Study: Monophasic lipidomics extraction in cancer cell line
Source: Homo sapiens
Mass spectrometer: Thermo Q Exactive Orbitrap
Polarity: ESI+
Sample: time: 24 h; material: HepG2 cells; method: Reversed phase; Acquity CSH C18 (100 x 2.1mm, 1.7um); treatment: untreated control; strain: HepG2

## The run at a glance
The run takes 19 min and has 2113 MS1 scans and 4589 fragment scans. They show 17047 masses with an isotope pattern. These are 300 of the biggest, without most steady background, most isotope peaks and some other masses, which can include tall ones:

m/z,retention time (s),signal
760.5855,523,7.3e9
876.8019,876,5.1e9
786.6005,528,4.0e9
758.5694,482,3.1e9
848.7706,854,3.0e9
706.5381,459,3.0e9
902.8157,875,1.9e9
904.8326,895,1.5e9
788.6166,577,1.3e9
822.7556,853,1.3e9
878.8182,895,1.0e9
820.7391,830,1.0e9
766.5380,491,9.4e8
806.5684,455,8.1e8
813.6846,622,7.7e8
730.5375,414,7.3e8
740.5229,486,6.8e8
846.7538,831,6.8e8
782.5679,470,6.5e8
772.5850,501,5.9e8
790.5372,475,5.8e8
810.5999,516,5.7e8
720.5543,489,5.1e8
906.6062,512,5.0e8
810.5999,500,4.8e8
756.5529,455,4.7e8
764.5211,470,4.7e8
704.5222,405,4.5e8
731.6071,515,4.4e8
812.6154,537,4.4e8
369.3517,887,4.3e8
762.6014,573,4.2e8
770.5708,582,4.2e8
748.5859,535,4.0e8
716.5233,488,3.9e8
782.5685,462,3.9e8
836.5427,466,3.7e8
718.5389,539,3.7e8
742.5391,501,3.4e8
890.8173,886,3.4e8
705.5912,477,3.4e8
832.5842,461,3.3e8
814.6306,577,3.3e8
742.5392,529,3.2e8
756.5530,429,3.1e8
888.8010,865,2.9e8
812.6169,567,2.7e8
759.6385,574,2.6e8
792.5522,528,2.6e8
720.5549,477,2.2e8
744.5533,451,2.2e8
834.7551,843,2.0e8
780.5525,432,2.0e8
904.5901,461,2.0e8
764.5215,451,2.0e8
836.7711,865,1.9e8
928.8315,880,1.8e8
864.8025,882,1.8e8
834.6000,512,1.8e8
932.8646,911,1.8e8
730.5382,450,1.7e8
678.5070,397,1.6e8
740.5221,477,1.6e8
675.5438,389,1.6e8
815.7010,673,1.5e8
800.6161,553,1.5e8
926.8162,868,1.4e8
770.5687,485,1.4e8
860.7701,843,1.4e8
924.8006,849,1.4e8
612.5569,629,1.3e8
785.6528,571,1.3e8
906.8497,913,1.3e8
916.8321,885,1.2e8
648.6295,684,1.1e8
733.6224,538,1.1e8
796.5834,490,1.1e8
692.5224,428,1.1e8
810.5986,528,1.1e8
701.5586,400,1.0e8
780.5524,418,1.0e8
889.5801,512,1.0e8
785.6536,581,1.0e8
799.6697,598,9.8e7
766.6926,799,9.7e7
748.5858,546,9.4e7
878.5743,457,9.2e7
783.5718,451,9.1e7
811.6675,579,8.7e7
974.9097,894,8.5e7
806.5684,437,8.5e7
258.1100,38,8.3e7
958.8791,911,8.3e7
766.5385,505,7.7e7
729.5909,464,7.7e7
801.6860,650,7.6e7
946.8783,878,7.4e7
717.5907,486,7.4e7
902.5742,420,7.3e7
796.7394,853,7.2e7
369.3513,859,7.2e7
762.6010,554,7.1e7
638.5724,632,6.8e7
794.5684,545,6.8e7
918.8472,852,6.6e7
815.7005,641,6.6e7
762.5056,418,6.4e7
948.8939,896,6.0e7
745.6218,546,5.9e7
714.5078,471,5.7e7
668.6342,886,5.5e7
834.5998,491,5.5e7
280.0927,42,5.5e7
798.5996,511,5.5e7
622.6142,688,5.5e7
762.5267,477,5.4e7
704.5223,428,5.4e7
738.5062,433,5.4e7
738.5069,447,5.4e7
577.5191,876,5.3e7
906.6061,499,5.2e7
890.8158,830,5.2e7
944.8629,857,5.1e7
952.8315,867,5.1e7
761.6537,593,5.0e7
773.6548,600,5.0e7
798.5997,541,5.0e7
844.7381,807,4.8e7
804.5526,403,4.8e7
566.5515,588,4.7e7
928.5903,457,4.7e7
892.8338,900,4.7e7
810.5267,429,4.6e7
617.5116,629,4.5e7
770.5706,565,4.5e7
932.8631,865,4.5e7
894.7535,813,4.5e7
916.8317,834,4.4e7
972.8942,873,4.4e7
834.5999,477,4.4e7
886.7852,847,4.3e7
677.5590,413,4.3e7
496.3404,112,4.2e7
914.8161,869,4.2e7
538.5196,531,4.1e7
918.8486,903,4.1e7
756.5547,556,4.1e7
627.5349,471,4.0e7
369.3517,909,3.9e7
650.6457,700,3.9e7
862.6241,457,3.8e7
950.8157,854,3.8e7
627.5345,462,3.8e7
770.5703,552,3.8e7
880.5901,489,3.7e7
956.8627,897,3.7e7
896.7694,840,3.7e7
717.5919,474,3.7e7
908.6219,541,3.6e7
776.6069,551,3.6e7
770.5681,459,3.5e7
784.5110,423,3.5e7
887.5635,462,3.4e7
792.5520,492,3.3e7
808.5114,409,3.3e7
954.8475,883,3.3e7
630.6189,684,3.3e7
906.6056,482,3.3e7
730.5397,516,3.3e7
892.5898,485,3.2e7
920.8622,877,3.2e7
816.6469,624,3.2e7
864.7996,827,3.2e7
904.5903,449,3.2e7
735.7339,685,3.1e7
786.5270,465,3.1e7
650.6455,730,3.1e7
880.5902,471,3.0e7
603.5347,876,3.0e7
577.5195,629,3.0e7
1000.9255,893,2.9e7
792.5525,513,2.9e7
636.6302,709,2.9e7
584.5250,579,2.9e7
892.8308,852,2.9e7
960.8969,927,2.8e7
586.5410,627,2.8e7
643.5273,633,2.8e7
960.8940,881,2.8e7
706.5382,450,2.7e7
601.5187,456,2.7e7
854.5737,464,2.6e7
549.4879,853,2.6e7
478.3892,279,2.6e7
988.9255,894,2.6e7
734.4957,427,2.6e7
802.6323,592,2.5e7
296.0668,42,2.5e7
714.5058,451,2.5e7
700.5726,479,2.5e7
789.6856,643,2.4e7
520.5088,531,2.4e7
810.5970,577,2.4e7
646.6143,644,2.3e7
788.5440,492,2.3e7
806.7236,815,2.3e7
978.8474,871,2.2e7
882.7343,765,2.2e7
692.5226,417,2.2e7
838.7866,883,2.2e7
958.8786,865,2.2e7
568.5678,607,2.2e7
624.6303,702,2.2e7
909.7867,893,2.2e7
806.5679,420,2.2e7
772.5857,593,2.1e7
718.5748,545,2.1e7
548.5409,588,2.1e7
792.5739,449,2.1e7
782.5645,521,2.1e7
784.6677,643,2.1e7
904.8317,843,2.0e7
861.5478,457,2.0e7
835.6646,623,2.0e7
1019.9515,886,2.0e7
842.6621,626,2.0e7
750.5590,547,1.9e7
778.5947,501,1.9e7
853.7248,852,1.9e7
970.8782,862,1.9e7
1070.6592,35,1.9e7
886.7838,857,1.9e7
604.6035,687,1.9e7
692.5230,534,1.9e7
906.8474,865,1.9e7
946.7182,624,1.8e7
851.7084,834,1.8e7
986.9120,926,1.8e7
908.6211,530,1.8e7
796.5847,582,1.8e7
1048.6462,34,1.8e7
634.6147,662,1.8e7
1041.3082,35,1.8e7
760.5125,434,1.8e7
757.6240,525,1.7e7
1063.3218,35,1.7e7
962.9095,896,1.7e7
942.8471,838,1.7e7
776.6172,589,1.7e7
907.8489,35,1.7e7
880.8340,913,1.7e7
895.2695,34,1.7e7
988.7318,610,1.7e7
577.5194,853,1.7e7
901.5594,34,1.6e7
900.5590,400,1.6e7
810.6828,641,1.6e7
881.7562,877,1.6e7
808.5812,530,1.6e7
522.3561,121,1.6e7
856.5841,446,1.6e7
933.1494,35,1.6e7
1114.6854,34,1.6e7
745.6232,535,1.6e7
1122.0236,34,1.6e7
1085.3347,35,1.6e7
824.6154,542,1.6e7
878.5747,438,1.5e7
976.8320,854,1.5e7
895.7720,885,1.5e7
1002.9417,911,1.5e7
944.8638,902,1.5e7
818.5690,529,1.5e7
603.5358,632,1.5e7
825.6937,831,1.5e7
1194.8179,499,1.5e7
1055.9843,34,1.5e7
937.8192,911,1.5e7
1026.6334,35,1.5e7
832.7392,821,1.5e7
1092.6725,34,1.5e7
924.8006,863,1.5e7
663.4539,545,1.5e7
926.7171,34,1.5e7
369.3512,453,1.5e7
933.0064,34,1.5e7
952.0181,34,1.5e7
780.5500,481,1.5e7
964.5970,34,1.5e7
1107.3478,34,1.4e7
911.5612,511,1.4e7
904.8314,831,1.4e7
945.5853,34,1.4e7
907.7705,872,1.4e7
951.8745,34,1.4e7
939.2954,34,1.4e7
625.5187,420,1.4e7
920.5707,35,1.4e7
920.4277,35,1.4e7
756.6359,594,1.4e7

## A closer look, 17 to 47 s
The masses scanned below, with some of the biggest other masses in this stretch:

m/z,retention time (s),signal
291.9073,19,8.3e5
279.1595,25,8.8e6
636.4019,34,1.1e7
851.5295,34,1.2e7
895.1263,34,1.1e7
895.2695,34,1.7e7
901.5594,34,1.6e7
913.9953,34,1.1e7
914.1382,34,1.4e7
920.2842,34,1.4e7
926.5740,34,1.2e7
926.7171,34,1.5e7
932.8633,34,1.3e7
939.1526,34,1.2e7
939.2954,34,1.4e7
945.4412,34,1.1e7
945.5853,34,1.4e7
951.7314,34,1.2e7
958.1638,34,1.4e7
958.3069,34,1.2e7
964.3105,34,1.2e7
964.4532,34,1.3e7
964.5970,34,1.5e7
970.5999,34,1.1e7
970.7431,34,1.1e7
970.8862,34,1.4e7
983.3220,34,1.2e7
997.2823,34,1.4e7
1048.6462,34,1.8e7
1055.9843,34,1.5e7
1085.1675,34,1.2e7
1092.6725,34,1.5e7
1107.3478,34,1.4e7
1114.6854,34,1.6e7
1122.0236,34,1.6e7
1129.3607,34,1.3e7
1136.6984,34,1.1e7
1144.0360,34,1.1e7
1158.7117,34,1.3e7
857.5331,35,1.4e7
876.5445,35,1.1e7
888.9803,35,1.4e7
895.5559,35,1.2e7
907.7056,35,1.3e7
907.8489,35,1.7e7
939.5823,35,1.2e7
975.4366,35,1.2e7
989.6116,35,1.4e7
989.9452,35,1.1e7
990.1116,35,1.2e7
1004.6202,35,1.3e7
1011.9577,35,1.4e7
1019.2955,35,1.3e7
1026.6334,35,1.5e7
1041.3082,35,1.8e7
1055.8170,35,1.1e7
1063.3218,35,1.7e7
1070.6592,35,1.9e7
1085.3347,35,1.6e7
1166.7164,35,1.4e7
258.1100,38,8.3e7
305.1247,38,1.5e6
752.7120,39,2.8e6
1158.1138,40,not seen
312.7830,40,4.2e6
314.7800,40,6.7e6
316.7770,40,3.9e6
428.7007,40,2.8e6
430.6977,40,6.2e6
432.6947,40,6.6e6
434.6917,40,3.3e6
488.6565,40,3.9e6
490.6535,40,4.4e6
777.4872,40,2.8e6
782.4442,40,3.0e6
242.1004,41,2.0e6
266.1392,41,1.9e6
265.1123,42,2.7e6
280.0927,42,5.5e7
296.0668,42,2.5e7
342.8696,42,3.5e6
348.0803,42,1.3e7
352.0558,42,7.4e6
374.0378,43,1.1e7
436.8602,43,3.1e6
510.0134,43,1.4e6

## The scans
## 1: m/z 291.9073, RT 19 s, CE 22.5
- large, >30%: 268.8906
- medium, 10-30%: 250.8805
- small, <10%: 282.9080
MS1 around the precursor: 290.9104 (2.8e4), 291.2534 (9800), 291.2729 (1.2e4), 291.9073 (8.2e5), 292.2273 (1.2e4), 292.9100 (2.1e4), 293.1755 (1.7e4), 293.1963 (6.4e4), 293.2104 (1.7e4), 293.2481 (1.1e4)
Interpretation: Likely inorganic or metal-containing ion. A better scan would help confirm this.

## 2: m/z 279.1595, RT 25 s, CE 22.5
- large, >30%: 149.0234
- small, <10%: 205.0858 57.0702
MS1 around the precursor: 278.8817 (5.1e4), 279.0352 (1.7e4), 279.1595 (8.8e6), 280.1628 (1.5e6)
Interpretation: C16H23O4+; most likely C16H22O4 as [M+H]+. No structure assigned. Class: Benzene and substituted derivatives.
Ranked candidates for C16H22O4 [M+H]+:
- Dibutyl phthalate, CCCCOC(=O)c1ccccc1C(=O)OCCCC (0.44)
- Diisobutyl phthalate, CC(C)COC(=O)c1ccccc1C(=O)OCC(C)C (0.07)
- Butyl isobutyl phthalate, CCCCOC(=O)c1ccccc1C(=O)OCC(C)C (0.06)
- Octyl hydrogen phthalate, CCCCCCCCOC(=O)c1ccccc1C(=O)O (0.05)
- none of these (0.38)
Peak assignments:
- 57.0702 = C4H9+
- 149.0234 = C8H5O3+

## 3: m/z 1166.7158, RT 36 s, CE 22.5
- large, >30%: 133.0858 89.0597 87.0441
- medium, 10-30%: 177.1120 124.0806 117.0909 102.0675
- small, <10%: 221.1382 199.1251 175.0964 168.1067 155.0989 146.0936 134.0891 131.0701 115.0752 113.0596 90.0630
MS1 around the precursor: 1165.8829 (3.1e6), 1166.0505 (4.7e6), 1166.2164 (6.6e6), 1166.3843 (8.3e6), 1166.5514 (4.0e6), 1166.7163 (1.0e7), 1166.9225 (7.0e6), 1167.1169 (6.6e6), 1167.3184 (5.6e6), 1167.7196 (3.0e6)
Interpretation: By mass alone: 89.0597 C4H9O2+, 87.0441 C4H7O2+. Possible markers: 89.0597 (polyethylene glycol unit). The spectrum may be mixed.

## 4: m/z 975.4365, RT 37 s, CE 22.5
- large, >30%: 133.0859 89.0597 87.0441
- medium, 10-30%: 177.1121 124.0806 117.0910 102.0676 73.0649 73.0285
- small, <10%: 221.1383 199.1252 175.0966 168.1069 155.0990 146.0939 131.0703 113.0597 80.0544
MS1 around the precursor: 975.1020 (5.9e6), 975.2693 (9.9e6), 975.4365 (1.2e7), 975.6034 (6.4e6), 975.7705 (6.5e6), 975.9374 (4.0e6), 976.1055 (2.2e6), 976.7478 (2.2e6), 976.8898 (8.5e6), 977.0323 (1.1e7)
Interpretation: By mass alone: 89.0597 C4H9O2+, 87.0441 C4H7O2+, 73.0649 C4H9O+, 73.0285 C3H5O2+. Possible markers: 89.0597 (polyethylene glycol unit). The spectrum may be mixed.

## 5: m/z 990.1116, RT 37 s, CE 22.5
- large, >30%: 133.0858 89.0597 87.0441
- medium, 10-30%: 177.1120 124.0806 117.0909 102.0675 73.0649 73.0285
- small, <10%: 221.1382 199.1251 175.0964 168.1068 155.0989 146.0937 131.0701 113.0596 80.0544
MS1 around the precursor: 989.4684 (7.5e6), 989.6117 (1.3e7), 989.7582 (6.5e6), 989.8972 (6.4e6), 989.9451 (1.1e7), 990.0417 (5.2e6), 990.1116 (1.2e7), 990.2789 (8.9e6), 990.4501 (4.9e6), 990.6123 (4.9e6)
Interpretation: By mass alone: 89.0597 C4H9O2+, 87.0441 C4H7O2+, 73.0285 C3H5O2+. Possible markers: 89.0597 (polyethylene glycol unit). The spectrum may be mixed.

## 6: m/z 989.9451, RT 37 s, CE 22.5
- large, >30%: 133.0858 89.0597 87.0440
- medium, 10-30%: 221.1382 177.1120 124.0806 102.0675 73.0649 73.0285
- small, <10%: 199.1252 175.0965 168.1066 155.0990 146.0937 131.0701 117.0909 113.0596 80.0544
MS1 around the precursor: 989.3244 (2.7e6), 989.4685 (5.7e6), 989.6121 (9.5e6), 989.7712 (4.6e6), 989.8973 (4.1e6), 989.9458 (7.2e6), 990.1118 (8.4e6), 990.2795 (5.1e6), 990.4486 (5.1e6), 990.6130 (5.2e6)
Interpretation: Likely multiply charged ion. Another ion of the same compound would help confirm this. The spectrum may be mixed.

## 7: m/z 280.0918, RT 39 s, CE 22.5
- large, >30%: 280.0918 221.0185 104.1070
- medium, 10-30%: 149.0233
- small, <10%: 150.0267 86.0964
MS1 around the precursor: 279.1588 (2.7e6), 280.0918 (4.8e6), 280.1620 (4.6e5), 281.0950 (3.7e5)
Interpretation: Best structure, with high confidence: Glycero-3-phosphocholine, C[N+](C)(C)CCOP(=O)([O-])OCC(O)CO (C8H20NO6P, [M+Na]+). Class: Glycerophospholipids.
Ranked candidates for C8H20NO6P [M+Na]+:
- Glycero-3-phosphocholine, C[N+](C)(C)CCOP(=O)([O-])OCC(O)CO (0.97)
- none of these (0.03)
Peak assignments:
- 86.0964 = C5H12N+
- 104.1070 = C5H14NO+ choline
- 221.0185 = C5H11NaO6P+ (piece *CCOP(=O)([O-])OCC(O)CO)
- 280.0918 = C8H20NNaO6P+ (precursor)

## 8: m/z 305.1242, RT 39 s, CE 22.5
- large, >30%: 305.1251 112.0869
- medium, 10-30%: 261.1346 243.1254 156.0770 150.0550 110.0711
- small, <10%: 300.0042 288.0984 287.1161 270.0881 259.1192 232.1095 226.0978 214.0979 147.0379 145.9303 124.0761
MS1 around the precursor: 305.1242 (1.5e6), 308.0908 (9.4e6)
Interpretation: C14H17N4O4+; most likely C14H16N4O4 as [M+H]+. No structure assigned. Class: Carboxylic acids and derivatives.
Ranked candidates for C14H16N4O4 [M+H]+:
- Histamine-betaxanthin, O=C(O)C1=CC(=CC=NCCc2cnc[nH]2)CC(C(=O)O)N1 (0.28)
- Cc1ncc(CO)c(C2NC(C(=O)O)Cc3[nH]cnc32)c1O (0.07)
- Cc1ncc(CO)c(C=NC(Cc2cnc[nH]2)C(=O)O)c1O (0.06)
- none of these (0.59)
Peak assignments:
- 110.0711 = C5H8N3+
- 112.0869 = C5H10N3+
- 150.0550 = C8H8NO2+
- 156.0770 = C6H10N3O2+
- 243.1254 = C13H15N4O+ (CH2O3 lost)
- 259.1192 = C13H15N4O2+ (CH2O2 lost)
- 261.1346 = C13H17N4O2+ (CO2 lost)
- 270.0881 = C14H12N3O3+ (H2O + NH3 lost)
- 288.0984 = C14H14N3O4+ (NH3 lost)
- 305.1251 = C14H17N4O4+ (precursor)

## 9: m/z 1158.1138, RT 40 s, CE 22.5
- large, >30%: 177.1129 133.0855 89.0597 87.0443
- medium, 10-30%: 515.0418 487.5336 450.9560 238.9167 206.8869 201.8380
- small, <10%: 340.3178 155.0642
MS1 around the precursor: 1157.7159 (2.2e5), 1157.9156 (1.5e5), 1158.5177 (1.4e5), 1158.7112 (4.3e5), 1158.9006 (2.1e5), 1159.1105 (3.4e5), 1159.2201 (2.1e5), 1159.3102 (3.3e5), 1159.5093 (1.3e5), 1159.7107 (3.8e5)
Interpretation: By mass alone: 89.0597 C4H9O2+, 87.0443 C4H7O2+. Possible markers: 89.0597 (polyethylene glycol unit).

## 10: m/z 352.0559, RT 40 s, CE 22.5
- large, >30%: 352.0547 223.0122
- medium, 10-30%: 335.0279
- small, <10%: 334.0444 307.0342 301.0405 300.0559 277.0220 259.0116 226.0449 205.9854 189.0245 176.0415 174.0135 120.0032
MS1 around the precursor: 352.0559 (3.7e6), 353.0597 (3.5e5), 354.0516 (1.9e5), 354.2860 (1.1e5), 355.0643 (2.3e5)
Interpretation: Precursor loses NH3 to 335.0279, H2O to 334.0444, C5H7NO3 to 223.0122.

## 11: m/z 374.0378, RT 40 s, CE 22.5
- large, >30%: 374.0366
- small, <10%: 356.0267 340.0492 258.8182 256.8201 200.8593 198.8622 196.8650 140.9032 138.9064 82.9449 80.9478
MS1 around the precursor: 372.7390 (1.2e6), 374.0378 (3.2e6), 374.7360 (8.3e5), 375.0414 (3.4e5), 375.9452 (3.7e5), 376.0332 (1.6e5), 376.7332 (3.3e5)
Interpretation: Likely inorganic or metal-containing ion.

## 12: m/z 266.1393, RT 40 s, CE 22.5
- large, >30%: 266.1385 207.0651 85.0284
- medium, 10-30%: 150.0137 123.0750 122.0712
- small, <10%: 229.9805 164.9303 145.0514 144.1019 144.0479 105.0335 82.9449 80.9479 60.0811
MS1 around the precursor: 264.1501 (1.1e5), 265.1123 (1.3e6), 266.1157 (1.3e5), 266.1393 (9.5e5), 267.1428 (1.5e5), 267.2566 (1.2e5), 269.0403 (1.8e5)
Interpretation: Ion formula probably C14H20NO4+. This spectrum alone may not be enough to confirm it.
Peak assignments:
- 60.0811 = C3H10N+
- 85.0284 = C4H5O2+
- 105.0335 = C7H5O+
- 207.0651 = C11H11O4+ (C3H9N lost)
- 266.1385 = C14H20NO4+ (precursor)

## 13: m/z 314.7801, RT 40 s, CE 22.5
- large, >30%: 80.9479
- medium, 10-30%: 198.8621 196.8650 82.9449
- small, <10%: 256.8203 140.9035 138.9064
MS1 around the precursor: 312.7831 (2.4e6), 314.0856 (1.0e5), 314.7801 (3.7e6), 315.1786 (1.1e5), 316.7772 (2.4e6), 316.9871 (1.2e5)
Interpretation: Likely inorganic or metal-containing ion.

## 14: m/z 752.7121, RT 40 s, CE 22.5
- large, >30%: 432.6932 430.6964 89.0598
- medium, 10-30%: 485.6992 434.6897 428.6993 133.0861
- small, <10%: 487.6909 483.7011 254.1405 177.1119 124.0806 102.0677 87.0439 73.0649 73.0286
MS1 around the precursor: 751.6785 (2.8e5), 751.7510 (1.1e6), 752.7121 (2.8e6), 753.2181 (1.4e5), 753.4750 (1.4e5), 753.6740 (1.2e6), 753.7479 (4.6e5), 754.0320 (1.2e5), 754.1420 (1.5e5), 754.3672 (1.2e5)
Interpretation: By mass alone: 133.0861 C6H13O3+, 89.0598 C4H9O2+. Possible markers: 133.0861 (polyethylene glycol unit), 89.0598 (polyethylene glycol unit).

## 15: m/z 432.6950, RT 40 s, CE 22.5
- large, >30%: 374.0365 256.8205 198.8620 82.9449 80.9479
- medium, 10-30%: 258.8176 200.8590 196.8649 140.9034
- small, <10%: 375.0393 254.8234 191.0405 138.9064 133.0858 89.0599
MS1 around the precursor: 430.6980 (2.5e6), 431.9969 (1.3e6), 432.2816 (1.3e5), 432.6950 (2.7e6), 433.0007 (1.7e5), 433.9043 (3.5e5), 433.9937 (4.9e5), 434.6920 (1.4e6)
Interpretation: Likely inorganic or metal-containing ion.

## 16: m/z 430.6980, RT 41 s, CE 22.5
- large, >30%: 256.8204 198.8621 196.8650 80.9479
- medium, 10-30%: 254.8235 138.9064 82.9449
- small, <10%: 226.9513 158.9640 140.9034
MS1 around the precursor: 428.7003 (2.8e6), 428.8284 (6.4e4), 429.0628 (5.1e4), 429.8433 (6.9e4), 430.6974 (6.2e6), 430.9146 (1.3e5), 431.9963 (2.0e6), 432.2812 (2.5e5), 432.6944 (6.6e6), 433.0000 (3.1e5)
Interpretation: Likely inorganic or metal-containing ion.

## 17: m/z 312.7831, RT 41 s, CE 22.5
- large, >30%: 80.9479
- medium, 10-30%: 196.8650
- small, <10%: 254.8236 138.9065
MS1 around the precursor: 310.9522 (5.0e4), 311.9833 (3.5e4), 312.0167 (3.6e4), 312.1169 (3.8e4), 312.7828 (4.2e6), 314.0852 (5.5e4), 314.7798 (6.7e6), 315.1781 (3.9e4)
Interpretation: Likely inorganic or metal-containing ion.

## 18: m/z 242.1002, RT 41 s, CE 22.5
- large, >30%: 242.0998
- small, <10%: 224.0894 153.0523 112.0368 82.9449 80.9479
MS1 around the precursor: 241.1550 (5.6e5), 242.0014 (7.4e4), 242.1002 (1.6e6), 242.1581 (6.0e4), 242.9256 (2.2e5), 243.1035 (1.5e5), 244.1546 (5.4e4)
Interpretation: [M+Na]+ of C9H17NO5; best candidate, uncertain: pantothenic acid, CC(C)(CO)C(O)C(=O)NCCC(=O)O.
Ranked candidates for C9H17NO5 [M+Na]+:
- pantothenic acid, CC(C)(CO)C(O)C(=O)NCCC(=O)O (0.58)
- 3-[(2,4-dihydroxy-4-methylpentanoyl)amino]propanoic acid, CC(C)(O)CC(O)C(=O)NCCC(=O)O (0.03)
- CC(C)(CO)C(O)C(=O)OCCC(N)=O (0.03)
- none of these (0.36)
Peak assignments:
- 112.0368 = C3H7NNaO2+
- 153.0523 = C6H10NaO3+ (C3H7NO2 lost)
- 224.0894 = C9H15NNaO4+ (H2O lost)
- 242.0998 = C9H17NNaO5+ (precursor)

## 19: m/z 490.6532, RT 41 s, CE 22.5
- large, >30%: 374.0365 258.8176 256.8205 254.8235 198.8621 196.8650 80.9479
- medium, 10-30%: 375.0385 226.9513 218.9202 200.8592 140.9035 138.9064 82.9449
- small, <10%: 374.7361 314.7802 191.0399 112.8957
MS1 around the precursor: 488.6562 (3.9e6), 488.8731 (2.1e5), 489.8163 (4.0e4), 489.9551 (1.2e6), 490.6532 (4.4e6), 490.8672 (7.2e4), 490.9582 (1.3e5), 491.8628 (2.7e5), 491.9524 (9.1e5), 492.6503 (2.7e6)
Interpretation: Likely inorganic or metal-containing ion.

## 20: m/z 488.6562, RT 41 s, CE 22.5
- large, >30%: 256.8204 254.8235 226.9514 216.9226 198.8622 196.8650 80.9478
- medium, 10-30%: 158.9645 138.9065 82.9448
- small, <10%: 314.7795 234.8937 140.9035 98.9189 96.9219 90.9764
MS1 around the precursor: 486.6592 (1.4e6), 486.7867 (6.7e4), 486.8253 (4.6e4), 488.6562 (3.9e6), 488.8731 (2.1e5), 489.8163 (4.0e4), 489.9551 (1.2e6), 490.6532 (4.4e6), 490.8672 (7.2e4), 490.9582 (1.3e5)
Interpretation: Likely inorganic or metal-containing ion.

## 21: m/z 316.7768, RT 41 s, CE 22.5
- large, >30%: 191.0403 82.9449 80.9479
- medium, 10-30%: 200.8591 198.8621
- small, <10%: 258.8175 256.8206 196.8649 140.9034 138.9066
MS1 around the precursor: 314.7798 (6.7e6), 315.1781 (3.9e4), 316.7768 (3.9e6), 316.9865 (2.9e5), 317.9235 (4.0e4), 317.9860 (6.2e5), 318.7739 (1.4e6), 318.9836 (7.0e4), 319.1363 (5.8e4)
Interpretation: Likely inorganic or metal-containing ion.

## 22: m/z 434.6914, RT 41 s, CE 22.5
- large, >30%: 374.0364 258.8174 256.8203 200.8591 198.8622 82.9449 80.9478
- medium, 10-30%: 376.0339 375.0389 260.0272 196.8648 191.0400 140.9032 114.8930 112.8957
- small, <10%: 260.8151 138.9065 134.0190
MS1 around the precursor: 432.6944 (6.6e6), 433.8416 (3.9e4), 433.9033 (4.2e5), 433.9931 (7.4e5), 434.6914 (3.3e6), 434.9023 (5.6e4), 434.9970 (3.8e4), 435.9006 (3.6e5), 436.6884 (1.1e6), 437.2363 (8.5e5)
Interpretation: Likely inorganic or metal-containing ion.

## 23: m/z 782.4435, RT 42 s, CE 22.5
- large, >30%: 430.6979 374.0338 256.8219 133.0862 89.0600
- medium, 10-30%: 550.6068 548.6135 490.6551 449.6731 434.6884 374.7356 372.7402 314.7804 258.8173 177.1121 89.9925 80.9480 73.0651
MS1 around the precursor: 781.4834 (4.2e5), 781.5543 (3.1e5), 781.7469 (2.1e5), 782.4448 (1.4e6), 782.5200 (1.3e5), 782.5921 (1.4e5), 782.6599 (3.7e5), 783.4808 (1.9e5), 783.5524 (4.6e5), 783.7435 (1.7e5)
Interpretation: By mass alone: 133.0862 C6H13O3+, 89.0600 C4H9O2+, 73.0651 C4H9O+. Possible markers: 133.0862 (polyethylene glycol unit), 89.0600 (polyethylene glycol unit).

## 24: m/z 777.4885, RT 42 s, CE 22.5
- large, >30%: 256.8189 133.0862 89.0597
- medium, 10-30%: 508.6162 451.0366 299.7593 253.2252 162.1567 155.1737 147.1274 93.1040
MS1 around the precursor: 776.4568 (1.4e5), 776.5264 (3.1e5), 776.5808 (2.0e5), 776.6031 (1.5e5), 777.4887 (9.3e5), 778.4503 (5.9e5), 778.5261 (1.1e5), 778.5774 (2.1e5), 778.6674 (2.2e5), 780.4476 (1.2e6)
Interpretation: By mass alone: 133.0862 C6H13O3+, 89.0597 C4H9O2+. Possible markers: 133.0862 (polyethylene glycol unit), 89.0597 (polyethylene glycol unit).

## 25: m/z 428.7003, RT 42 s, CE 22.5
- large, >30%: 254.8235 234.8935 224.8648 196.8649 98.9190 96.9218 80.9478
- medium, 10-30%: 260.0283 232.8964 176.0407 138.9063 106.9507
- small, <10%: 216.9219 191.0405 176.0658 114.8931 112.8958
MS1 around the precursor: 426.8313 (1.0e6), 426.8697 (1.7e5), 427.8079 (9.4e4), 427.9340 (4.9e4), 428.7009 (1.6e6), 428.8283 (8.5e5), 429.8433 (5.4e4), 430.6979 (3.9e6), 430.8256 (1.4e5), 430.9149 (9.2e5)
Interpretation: Likely inorganic or metal-containing ion.

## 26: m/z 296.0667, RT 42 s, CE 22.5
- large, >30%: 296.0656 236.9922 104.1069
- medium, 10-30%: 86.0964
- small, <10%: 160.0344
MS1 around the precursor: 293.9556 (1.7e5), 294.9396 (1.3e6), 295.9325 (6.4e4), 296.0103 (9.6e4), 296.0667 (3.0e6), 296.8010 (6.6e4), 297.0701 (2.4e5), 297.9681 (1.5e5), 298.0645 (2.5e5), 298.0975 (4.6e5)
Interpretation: Elutes with scan 7, and the two masses fit one molecule, C8H20NO6P, as [M+Na]+ there and [M+K]+ here. Best structure, with high confidence: Glycero-3-phosphocholine, C[N+](C)(C)CCOP(=O)([O-])OCC(O)CO (C8H20NO6P, [M+K]+). Class: Glycerophospholipids.
Ranked candidates for C8H20NO6P [M+K]+:
- Glycero-3-phosphocholine, C[N+](C)(C)CCOP(=O)([O-])OCC(O)CO (0.95)
- none of these (0.05)
Peak assignments:
- 86.0964 = C5H12N+
- 104.1069 = C5H14NO+ choline
- 236.9922 = C5H11KO6P+ (piece *CCOP(=O)([O-])OCC(O)CO)
- 296.0656 = C8H20KNO6P+ (precursor)

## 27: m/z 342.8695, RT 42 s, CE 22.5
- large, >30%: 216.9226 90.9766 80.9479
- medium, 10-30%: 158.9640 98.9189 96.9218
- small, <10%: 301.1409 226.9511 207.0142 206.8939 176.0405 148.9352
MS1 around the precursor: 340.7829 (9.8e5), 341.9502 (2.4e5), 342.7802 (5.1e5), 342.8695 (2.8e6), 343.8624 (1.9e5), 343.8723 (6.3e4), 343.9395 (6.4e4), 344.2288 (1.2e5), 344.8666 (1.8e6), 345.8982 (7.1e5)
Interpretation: Likely inorganic or metal-containing ion.

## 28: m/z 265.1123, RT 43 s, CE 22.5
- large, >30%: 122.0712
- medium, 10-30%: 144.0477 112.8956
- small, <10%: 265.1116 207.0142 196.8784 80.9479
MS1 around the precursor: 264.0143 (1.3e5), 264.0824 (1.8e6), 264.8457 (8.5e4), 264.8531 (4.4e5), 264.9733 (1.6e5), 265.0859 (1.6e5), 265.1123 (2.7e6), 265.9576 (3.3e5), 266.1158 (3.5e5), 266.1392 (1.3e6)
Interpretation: Composition C12H17N4OS+; not identified further. Class: Diazines.
Peak assignments:
- 122.0712 = C6H8N3+
- 144.0477 = C6H10NOS+
- 265.1116 = C12H17N4OS+ (precursor)

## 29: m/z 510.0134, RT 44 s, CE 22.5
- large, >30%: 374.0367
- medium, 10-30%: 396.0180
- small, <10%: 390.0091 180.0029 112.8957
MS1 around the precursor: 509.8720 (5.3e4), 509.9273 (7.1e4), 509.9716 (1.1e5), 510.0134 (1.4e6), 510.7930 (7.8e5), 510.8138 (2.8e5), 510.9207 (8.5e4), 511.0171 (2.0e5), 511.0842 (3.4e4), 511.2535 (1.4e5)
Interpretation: Candidate ion formulas, none certain: C17H13NNaO16+, score 0.16.

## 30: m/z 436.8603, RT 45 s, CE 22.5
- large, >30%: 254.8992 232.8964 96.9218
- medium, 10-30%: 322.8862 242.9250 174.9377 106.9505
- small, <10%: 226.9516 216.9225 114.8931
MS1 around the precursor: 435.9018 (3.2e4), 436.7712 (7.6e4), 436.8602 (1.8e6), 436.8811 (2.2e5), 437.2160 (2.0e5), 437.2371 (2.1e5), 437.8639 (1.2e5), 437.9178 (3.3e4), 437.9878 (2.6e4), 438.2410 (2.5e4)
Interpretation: Likely inorganic or metal-containing ion.

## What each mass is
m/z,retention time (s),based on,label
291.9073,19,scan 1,probably an inorganic or metal-containing ion
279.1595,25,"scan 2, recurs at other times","probably C16H22O4 [M+H]+ (perhaps background, or a peak's tail)"
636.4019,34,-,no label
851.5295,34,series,"probably an ethoxylated polymer, in a series 44.026 Da apart in neutral mass"
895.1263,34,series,"probably an ethoxylated polymer, in a series 44.026 Da apart in neutral mass"
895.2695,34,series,"probably an ethoxylated polymer, in a series 44.026 Da apart in neutral mass"
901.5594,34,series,"probably an ethoxylated polymer, in a series 44.026 Da apart in neutral mass"
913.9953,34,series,"probably an ethoxylated polymer, in a series 44.026 Da apart in neutral mass"
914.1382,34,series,"probably an ethoxylated polymer, in a series 44.026 Da apart in neutral mass"
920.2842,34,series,"probably an ethoxylated polymer, in a series 44.026 Da apart in neutral mass"
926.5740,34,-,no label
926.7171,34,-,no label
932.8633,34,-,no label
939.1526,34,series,"probably an ethoxylated polymer, in a series 44.026 Da apart in neutral mass"
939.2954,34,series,"probably an ethoxylated polymer, in a series 44.026 Da apart in neutral mass"
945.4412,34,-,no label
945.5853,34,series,"probably an ethoxylated polymer, in a series 44.026 Da apart in neutral mass"
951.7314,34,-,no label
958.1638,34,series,"probably an ethoxylated polymer, in a series 44.026 Da apart in neutral mass"
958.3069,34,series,"probably an ethoxylated polymer, in a series 44.026 Da apart in neutral mass"
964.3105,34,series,"probably an ethoxylated polymer, in a series 44.026 Da apart in neutral mass"
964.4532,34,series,"probably an ethoxylated polymer, in a series 44.026 Da apart in neutral mass"
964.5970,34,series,"probably an ethoxylated polymer, in a series 44.026 Da apart in neutral mass"
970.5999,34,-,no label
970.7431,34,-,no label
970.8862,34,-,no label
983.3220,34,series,"probably an ethoxylated polymer, in a series 44.026 Da apart in neutral mass"
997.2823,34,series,"probably an ethoxylated polymer, in a series 44.026 Da apart in neutral mass"
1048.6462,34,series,"probably an ethoxylated polymer, in a series 44.026 Da apart in neutral mass"
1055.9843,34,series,"probably an ethoxylated polymer, in a series 44.026 Da apart in neutral mass"
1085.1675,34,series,"probably an ethoxylated polymer, in a series 44.026 Da apart in neutral mass"
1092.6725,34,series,"probably an ethoxylated polymer, in a series 44.026 Da apart in neutral mass"
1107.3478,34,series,"probably an ethoxylated polymer, in a series 44.026 Da apart in neutral mass"
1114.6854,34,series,"probably an ethoxylated polymer, in a series 44.026 Da apart in neutral mass"
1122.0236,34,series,"probably an ethoxylated polymer, in a series 44.026 Da apart in neutral mass"
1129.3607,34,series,"probably an ethoxylated polymer, in a series 44.026 Da apart in neutral mass"
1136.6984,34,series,"probably an ethoxylated polymer, in a series 44.026 Da apart in neutral mass"
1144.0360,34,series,"probably an ethoxylated polymer, in a series 44.026 Da apart in neutral mass"
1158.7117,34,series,"probably an ethoxylated polymer, in a series 44.026 Da apart in neutral mass"
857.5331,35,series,"probably an ethoxylated polymer, in a series 44.026 Da apart in neutral mass"
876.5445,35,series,"probably an ethoxylated polymer, in a series 44.026 Da apart in neutral mass"
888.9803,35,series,"probably an ethoxylated polymer, in a series 44.026 Da apart in neutral mass"
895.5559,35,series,"probably an ethoxylated polymer, in a series 44.026 Da apart in neutral mass"
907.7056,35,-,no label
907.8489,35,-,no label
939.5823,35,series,"probably an ethoxylated polymer, in a series 44.026 Da apart in neutral mass"
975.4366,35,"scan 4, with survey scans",probably an isotope peak of 975.1022
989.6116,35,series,"probably an ethoxylated polymer, in a series 44.026 Da apart in neutral mass"
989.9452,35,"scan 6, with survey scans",probably an isotope peak of 989.6116
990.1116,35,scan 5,no label
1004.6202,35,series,"probably an ethoxylated polymer, in a series 44.026 Da apart in neutral mass"
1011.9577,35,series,"probably an ethoxylated polymer, in a series 44.026 Da apart in neutral mass"
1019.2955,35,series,"probably an ethoxylated polymer, in a series 44.026 Da apart in neutral mass"
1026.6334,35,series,"probably an ethoxylated polymer, in a series 44.026 Da apart in neutral mass"
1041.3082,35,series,"probably an ethoxylated polymer, in a series 44.026 Da apart in neutral mass"
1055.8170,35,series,"probably an ethoxylated polymer, in a series 44.026 Da apart in neutral mass"
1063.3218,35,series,"probably an ethoxylated polymer, in a series 44.026 Da apart in neutral mass"
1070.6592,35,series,"probably an ethoxylated polymer, in a series 44.026 Da apart in neutral mass"
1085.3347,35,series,"probably an ethoxylated polymer, in a series 44.026 Da apart in neutral mass"
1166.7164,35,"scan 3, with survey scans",probably an isotope peak of 1166.0494
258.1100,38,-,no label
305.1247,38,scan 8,probably C14H16N4O4 [M+H]+
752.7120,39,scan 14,no label
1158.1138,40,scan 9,no label
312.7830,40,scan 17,probably an inorganic or metal-containing ion
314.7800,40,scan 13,probably an inorganic or metal-containing ion
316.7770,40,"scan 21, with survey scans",probably an isotope peak of 314.7800
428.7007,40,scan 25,probably an inorganic or metal-containing ion
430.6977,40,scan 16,probably an inorganic or metal-containing ion
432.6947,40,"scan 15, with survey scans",probably an isotope peak of 430.6977
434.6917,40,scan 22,probably an inorganic or metal-containing ion
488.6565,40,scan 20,probably an inorganic or metal-containing ion
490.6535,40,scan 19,probably an inorganic or metal-containing ion
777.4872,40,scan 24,no label
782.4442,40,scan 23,no label
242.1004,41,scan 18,"tentatively pantothenic acid, C9H17NO5 [M+Na]+"
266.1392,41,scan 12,tentatively C14H20NO4+
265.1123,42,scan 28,C12H17N4OS+
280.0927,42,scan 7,"Glycero-3-phosphocholine, C8H20NO6P [M+Na]+"
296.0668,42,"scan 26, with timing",probably [M+K]+ of the molecule that gives 280.0927 (Glycero-3-phosphocholine)
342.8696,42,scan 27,probably an inorganic or metal-containing ion
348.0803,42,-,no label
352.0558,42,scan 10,no label
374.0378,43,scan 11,probably an inorganic or metal-containing ion
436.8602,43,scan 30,probably an inorganic or metal-containing ion
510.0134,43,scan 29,no label

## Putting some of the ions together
- At 42 s, 2 masses probably come from one molecule, Glycero-3-phosphocholine (C8H20NO6P): 280.0927 [M+Na]+ and 296.0668 [M+K]+.